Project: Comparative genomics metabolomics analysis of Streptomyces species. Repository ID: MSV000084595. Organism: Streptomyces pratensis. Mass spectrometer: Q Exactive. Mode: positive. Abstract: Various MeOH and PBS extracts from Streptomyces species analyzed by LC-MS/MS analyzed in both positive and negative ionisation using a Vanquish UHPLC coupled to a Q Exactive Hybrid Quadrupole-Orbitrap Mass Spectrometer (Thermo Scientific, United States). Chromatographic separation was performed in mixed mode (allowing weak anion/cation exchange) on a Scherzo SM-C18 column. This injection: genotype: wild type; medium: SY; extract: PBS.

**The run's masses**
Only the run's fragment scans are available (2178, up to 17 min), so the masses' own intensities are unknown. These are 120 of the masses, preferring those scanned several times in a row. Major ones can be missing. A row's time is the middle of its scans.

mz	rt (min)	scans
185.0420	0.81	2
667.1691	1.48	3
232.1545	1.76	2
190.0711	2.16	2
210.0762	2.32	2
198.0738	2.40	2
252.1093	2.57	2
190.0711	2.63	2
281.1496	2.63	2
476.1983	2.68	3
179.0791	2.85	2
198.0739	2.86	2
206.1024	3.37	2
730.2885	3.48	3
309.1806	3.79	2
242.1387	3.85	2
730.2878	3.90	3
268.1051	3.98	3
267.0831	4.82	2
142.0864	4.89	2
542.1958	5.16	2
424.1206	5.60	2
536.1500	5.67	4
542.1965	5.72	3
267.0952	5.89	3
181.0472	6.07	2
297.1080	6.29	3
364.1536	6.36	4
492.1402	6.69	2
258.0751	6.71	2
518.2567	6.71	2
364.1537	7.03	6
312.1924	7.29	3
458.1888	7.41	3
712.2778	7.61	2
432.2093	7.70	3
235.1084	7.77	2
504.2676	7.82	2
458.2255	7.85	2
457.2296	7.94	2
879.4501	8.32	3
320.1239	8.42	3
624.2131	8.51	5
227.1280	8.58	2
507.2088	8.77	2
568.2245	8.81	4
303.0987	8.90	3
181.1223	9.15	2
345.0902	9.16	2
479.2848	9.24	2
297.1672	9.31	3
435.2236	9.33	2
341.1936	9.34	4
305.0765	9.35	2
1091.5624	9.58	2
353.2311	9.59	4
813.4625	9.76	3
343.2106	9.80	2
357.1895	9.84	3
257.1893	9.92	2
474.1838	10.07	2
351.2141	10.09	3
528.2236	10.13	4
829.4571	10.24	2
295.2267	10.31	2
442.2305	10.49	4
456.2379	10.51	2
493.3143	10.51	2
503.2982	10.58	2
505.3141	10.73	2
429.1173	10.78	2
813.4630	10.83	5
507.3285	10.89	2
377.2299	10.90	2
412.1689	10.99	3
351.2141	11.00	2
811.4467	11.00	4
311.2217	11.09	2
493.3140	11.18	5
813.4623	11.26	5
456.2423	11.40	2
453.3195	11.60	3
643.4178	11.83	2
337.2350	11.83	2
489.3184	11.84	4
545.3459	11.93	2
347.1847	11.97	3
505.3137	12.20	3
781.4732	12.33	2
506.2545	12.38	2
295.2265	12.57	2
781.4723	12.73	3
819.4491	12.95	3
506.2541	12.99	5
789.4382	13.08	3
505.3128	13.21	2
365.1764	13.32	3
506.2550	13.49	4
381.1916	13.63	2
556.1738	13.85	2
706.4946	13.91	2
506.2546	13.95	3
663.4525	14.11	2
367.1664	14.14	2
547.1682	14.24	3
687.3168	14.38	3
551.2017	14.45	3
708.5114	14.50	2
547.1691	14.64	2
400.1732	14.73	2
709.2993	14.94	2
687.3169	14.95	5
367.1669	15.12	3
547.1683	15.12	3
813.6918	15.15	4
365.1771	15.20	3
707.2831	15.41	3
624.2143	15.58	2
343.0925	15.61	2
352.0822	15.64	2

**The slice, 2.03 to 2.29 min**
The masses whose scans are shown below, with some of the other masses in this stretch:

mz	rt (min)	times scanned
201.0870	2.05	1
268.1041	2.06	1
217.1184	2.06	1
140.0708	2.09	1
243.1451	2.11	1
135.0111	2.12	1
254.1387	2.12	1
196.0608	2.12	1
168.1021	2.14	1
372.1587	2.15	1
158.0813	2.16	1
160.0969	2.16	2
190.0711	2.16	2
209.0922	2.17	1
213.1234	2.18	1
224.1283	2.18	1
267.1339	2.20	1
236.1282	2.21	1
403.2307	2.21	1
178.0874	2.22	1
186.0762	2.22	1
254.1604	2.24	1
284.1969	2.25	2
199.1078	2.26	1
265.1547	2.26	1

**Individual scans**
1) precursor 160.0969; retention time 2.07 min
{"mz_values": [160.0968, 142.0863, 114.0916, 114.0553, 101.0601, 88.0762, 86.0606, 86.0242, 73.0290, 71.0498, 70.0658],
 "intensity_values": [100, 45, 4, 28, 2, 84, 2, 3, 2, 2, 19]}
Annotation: C7H14NO3+; most likely C7H13NO3 as [M+H]+. No structure assigned. Estimated probability 0.98.
Fragment ions:
- 160.0968 C7H14NO3+ (precursor)
- 142.0863 C7H12NO2+
- 114.0916 C6H12NO+
- 114.0553 C5H8NO2+
- 88.0762 C4H10NO+
- 70.0658 C4H8N+

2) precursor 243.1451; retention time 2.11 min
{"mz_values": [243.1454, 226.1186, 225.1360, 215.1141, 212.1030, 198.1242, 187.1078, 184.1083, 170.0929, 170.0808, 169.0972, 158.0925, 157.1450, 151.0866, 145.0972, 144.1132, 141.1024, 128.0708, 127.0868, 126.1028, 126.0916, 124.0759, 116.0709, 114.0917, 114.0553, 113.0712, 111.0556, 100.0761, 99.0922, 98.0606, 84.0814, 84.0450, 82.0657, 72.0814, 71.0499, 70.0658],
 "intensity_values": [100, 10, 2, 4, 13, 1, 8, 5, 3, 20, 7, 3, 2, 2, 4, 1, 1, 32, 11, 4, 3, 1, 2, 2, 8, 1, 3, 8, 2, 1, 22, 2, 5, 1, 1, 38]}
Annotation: Best ion formula, uncertain: C10H19N4O3+. Estimated probability 0.79.
Fragment ions:
- 243.1454 C10H19N4O3+ (precursor)
- 226.1186 C10H16N3O3+
- 225.1360 C10H17N4O2+
- 215.1141 C8H15N4O3+
- 212.1030 C9H14N3O3+
- 187.1078 C8H15N2O3+
- 184.1083 C8H14N3O2+
- 170.0929 C7H12N3O2+
- 170.0808 C8H12NO3+
- 169.0972 C8H13N2O2+
- 158.0925 C6H12N3O2+
- 157.1450 C7H17N4+
- 151.0866 C8H11N2O+
- 145.0972 C6H13N2O2+
- 128.0708 C6H10NO2+
- 127.0868 C6H11N2O+
- 126.1028 C6H12N3+
- 126.0916 C7H12NO+
- 116.0709 C5H10NO2+
- 114.0917 C6H12NO+
- 114.0553 C5H8NO2+
- 111.0556 C5H7N2O+
- 100.0761 C5H10NO+
- 99.0922 C5H11N2+
- 84.0814 C5H10N+
- 84.0450 C4H6NO+
- 82.0657 C5H8N+
- 70.0658 C4H8N+

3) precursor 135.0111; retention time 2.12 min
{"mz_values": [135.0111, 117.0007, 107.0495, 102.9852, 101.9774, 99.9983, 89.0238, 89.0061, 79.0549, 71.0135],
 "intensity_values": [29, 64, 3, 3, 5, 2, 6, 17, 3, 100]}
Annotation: C4H7O3S+; most likely C4H6O3S as [M+H]+. No structure assigned. Estimated probability 0.96.
Fragment ions:
- 135.0111 C4H7O3S+ (precursor)
- 117.0007 C4H5O2S+
- 89.0238 C3H5O3+
- 89.0061 C3H5OS+
- 71.0135 C3H3O2+

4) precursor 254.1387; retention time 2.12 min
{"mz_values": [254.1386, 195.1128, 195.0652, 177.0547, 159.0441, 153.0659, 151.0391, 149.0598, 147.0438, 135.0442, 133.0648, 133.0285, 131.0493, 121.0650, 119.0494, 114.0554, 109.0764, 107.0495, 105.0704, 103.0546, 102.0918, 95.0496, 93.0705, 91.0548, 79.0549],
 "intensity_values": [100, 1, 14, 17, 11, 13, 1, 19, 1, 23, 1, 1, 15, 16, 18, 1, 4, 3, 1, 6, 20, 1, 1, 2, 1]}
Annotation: Composition C13H20NO4+; not identified further. Estimated probability 0.99.
Fragment ions:
- 254.1386 C13H20NO4+ (precursor)
- 195.0652 C10H11O4+
- 177.0547 C10H9O3+
- 159.0441 C10H7O2+
- 149.0598 C9H9O2+
- 135.0442 C8H7O2+
- 131.0493 C9H7O+
- 121.0650 C8H9O+
- 119.0494 C8H7O+
- 107.0495 C7H7O+
- 103.0546 C8H7+
- 102.0918 C5H12NO+
- 91.0548 C7H7+

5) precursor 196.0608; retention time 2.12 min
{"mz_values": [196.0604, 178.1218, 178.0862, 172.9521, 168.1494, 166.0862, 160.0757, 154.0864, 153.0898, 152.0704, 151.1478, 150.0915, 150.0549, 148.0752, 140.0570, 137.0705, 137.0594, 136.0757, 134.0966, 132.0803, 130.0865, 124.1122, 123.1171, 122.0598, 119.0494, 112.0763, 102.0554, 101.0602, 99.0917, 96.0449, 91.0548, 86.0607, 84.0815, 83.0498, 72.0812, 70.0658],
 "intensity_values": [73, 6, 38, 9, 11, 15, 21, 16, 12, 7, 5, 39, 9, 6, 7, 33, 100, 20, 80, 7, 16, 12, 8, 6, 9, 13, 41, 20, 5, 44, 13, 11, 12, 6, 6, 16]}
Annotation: C9H10NO4+; most likely C9H9NO4 as [M+H]+. No structure assigned.

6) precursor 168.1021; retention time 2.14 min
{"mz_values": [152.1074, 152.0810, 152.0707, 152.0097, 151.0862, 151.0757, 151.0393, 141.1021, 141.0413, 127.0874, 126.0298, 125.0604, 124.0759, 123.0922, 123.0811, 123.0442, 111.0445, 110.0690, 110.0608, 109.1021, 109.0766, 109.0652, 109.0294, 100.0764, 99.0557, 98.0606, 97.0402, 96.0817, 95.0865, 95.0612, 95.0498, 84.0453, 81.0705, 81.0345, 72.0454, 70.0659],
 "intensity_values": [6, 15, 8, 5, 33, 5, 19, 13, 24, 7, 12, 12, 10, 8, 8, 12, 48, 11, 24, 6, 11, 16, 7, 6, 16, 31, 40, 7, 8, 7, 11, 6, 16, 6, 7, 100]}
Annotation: C9H14NO2+; most likely C9H13NO2 as [M+H]+. No structure assigned. Estimated probability 0.84.
Fragment ions:
- 152.0707 C8H10NO2+
- 151.0757 C9H11O2+
- 125.0604 C7H9O2+
- 124.0759 C7H10NO+
- 123.0811 C8H11O+
- 123.0442 C7H7O2+
- 111.0445 C6H7O2+
- 110.0608 C6H8NO+
- 109.1021 C8H13+
- 109.0652 C7H9O+
- 109.0294 C6H5O2+
- 100.0764 C5H10NO+
- 98.0606 C5H8NO+
- 96.0817 C6H10N+
- 95.0865 C7H11+
- 95.0498 C6H7O+
- 84.0453 C4H6NO+
- 81.0705 C6H9+
- 81.0345 C5H5O+
- 72.0454 C3H6NO+
- 70.0659 C4H8N+

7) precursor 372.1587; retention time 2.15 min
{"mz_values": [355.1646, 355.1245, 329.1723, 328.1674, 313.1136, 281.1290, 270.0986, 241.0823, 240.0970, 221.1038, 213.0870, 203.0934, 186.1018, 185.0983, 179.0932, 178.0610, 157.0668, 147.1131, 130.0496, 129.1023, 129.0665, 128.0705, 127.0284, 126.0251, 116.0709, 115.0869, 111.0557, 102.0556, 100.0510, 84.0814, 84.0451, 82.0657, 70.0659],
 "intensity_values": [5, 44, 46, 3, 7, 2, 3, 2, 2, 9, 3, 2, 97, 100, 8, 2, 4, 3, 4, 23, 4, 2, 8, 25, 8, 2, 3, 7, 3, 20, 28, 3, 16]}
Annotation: By mass alone: 129.1023 C6H13N2O+, 116.0709 C5H10NO2+, 102.0556 C4H8NO2+, 84.0814 C5H10N+, 84.0451 C4H6NO+. Formula: undetermined. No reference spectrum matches.

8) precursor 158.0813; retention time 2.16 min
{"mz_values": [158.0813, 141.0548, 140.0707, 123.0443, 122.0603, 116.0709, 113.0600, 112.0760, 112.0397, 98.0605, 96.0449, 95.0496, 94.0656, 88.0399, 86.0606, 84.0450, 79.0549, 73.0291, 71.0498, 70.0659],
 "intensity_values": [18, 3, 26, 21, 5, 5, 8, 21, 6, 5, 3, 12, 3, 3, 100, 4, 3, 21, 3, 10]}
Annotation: Composition C7H12NO3+; not identified further. Estimated probability 1.00.
Fragment ions:
- 158.0813 C7H12NO3+ (precursor)
- 140.0707 C7H10NO2+
- 123.0443 C7H7O2+
- 122.0603 C7H8NO+
- 116.0709 C5H10NO2+
- 113.0600 C6H9O2+
- 112.0760 C6H10NO+
- 112.0397 C5H6NO2+
- 98.0605 C5H8NO+
- 95.0496 C6H7O+
- 86.0606 C4H8NO+
- 84.0450 C4H6NO+
- 73.0291 C3H5O2+
- 70.0659 C4H8N+

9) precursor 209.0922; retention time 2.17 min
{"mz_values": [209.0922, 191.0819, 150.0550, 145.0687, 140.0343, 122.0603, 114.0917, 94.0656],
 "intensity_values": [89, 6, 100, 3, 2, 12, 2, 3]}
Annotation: C10H13N2O3+; most likely C10H12N2O3 as [M+H]+. No structure assigned. Estimated probability 0.74.
Fragment ions:
- 209.0922 C10H13N2O3+ (precursor)
- 191.0819 C10H11N2O2+
- 150.0550 C8H8NO2+
- 122.0603 C7H8NO+

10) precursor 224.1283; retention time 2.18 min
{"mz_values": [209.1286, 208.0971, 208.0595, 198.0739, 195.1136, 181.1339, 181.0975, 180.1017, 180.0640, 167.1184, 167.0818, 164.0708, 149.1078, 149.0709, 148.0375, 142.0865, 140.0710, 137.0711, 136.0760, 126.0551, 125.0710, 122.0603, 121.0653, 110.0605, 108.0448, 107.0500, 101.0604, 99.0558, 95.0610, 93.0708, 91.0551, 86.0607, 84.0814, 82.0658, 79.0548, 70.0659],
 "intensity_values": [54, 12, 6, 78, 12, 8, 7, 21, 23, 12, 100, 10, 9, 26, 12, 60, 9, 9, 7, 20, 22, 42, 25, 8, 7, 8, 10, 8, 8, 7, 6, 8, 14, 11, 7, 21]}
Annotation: Best ion formula, uncertain: C12H18NO3+. Much of the strong signal is not assigned to this ion.

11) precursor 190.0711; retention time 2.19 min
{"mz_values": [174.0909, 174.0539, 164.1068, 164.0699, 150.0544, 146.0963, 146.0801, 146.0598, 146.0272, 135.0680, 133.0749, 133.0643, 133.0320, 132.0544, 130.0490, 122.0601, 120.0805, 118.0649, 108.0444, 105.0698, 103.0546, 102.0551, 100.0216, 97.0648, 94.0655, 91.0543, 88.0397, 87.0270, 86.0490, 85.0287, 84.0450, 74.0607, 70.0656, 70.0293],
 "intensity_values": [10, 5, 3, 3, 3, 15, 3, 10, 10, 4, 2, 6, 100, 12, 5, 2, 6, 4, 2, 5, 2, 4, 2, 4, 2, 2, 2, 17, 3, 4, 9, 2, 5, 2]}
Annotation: Best ion formula, uncertain: C7H12NO5+. Much of the strong signal is not assigned to this ion.

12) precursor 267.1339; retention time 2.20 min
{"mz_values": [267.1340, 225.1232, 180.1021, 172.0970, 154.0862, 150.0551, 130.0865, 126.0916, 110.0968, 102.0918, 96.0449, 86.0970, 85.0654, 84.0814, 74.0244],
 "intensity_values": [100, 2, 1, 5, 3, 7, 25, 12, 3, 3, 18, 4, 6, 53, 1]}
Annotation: C13H19N2O4+; most likely C13H18N2O4 as [M+H]+. No structure assigned. Estimated probability 0.72. Class: Carboxylic acids and derivatives.
Chance of each structure for C13H18N2O4 [M+H]+:
- CC(=O)NC(CCCCn1ccc(=O)cc1)C(=O)O (in silico), p=0.12
- CC(=O)NC(CCCC[n+]1cccc(O)c1)C(=O)[O-] (in silico), p=0.03
- none of these, p=0.85
Fragment ions:
- 267.1340 C13H19N2O4+ (precursor)
- 225.1232 C11H17N2O3+
- 172.0970 C8H14NO3+
- 154.0862 C8H12NO2+
- 150.0551 C8H8NO2+
- 130.0865 C6H12NO2+
- 126.0916 C7H12NO+
- 110.0968 C7H12N+
- 102.0918 C5H12NO+
- 96.0449 C5H6NO+
- 86.0970 C5H12N+
- 85.0654 C5H9O+
- 84.0814 C5H10N+

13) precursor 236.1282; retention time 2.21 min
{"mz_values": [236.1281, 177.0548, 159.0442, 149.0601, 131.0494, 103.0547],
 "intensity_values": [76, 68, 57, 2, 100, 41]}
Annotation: Composition C13H18NO3+; not identified further. Estimated probability 1.00.
Fragment ions:
- 236.1281 C13H18NO3+ (precursor)
- 177.0548 C10H9O3+
- 159.0442 C10H7O2+
- 131.0494 C9H7O+
- 103.0547 C8H7+

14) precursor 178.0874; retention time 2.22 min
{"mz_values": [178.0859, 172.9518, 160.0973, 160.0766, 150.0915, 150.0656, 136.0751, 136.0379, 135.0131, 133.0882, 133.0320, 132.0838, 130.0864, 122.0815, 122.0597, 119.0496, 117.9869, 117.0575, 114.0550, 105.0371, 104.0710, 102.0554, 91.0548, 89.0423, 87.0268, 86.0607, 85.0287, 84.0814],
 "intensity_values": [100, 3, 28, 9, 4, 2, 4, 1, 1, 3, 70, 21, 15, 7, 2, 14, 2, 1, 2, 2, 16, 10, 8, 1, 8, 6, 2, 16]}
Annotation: Mass differences fit H2O to 160.0766. By mass alone: 150.0915 C9H12NO+, 91.0548 C7H7+, 86.0607 C4H8NO+, 84.0814 C5H10N+. Formula: undetermined. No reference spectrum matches.

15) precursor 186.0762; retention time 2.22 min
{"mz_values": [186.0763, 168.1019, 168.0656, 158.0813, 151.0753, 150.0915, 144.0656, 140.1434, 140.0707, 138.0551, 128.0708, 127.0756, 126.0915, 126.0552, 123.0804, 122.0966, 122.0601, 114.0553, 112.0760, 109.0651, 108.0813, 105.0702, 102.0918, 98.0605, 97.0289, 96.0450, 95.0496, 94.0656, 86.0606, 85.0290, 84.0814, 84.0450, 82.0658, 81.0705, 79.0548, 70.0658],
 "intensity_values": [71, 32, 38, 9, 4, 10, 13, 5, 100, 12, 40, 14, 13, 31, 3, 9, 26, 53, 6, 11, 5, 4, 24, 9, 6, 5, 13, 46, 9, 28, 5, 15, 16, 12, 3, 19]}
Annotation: Composition C8H12NO4+; not identified further. Estimated probability 0.98.
Fragment ions:
- 186.0763 C8H12NO4+ (precursor)
- 168.0656 C8H10NO3+
- 158.0813 C7H12NO3+
- 144.0656 C6H10NO3+
- 140.0707 C7H10NO2+
- 138.0551 C7H8NO2+
- 128.0708 C6H10NO2+
- 127.0756 C7H11O2+
- 126.0552 C6H8NO2+
- 122.0601 C7H8NO+
- 114.0553 C5H8NO2+
- 112.0760 C6H10NO+
- 109.0651 C7H9O+
- 108.0813 C7H10N+
- 102.0918 C5H12NO+
- 98.0605 C5H8NO+
- 97.0289 C5H5O2+
- 96.0450 C5H6NO+
- 95.0496 C6H7O+
- 94.0656 C6H8N+
- 86.0606 C4H8NO+
- 85.0290 C4H5O2+
- 84.0814 C5H10N+
- 84.0450 C4H6NO+
- 82.0658 C5H8N+
- 81.0705 C6H9+
- 70.0658 C4H8N+

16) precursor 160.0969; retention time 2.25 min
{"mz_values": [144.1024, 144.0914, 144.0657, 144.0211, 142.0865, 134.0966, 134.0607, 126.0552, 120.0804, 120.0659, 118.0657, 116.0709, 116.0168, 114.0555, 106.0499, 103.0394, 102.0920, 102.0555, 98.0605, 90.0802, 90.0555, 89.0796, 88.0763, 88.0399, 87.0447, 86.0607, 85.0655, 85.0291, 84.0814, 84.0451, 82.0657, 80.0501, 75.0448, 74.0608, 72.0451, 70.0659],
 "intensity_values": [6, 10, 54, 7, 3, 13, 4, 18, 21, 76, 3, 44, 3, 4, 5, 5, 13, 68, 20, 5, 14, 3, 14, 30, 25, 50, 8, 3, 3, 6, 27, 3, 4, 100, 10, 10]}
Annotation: Composition C7H14NO3+; not identified further. This ion alone may not settle the call. Estimated probability 0.91.
Fragment ions:
- 144.0657 C6H10NO3+
- 126.0552 C6H8NO2+
- 120.0659 C4H10NO3+
- 116.0709 C5H10NO2+
- 114.0555 C5H8NO2+
- 106.0499 C3H8NO3+
- 103.0394 C4H7O3+
- 102.0920 C5H12NO+
- 102.0555 C4H8NO2+
- 98.0605 C5H8NO+
- 90.0555 C3H8NO2+
- 88.0763 C4H10NO+
- 88.0399 C3H6NO2+
- 87.0447 C4H7O2+
- 86.0607 C4H8NO+
- 85.0655 C5H9O+
- 84.0451 C4H6NO+
- 82.0657 C5H8N+
- 74.0608 C3H8NO+
- 72.0451 C3H6NO+
- 70.0659 C4H8N+

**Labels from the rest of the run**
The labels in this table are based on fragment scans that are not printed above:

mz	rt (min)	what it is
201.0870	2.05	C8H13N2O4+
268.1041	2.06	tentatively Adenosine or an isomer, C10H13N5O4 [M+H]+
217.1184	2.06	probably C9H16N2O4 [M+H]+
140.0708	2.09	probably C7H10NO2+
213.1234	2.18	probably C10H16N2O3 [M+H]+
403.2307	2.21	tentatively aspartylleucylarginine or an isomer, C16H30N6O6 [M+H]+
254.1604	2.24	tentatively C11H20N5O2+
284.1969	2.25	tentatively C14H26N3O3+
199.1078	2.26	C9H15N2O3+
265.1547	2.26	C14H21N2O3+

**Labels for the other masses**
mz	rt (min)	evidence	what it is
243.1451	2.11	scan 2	tentatively C10H19N4O3+
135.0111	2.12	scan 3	probably C4H6O3S [M+H]+
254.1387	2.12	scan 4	C13H20NO4+
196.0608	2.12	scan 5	probably C9H9NO4 [M+H]+
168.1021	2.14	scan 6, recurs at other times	probably C9H13NO2 [M+H]+ (perhaps background, or a peak's tail)
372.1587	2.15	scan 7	unknown
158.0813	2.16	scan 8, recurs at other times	C7H12NO3+ (perhaps background, or a peak's tail)
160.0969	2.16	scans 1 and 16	probably C7H13NO3 [M+H]+
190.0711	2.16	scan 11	tentatively C7H12NO5+ (the spectrum may be mixed)
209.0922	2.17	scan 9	probably C10H12N2O3 [M+H]+
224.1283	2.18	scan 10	tentatively C12H18NO3+ (the spectrum may be mixed)
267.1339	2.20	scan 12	probably C13H18N2O4 [M+H]+
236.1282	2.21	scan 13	C13H18NO3+
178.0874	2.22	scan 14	unknown
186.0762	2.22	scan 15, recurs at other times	C8H12NO4+ (perhaps background, or a peak's tail)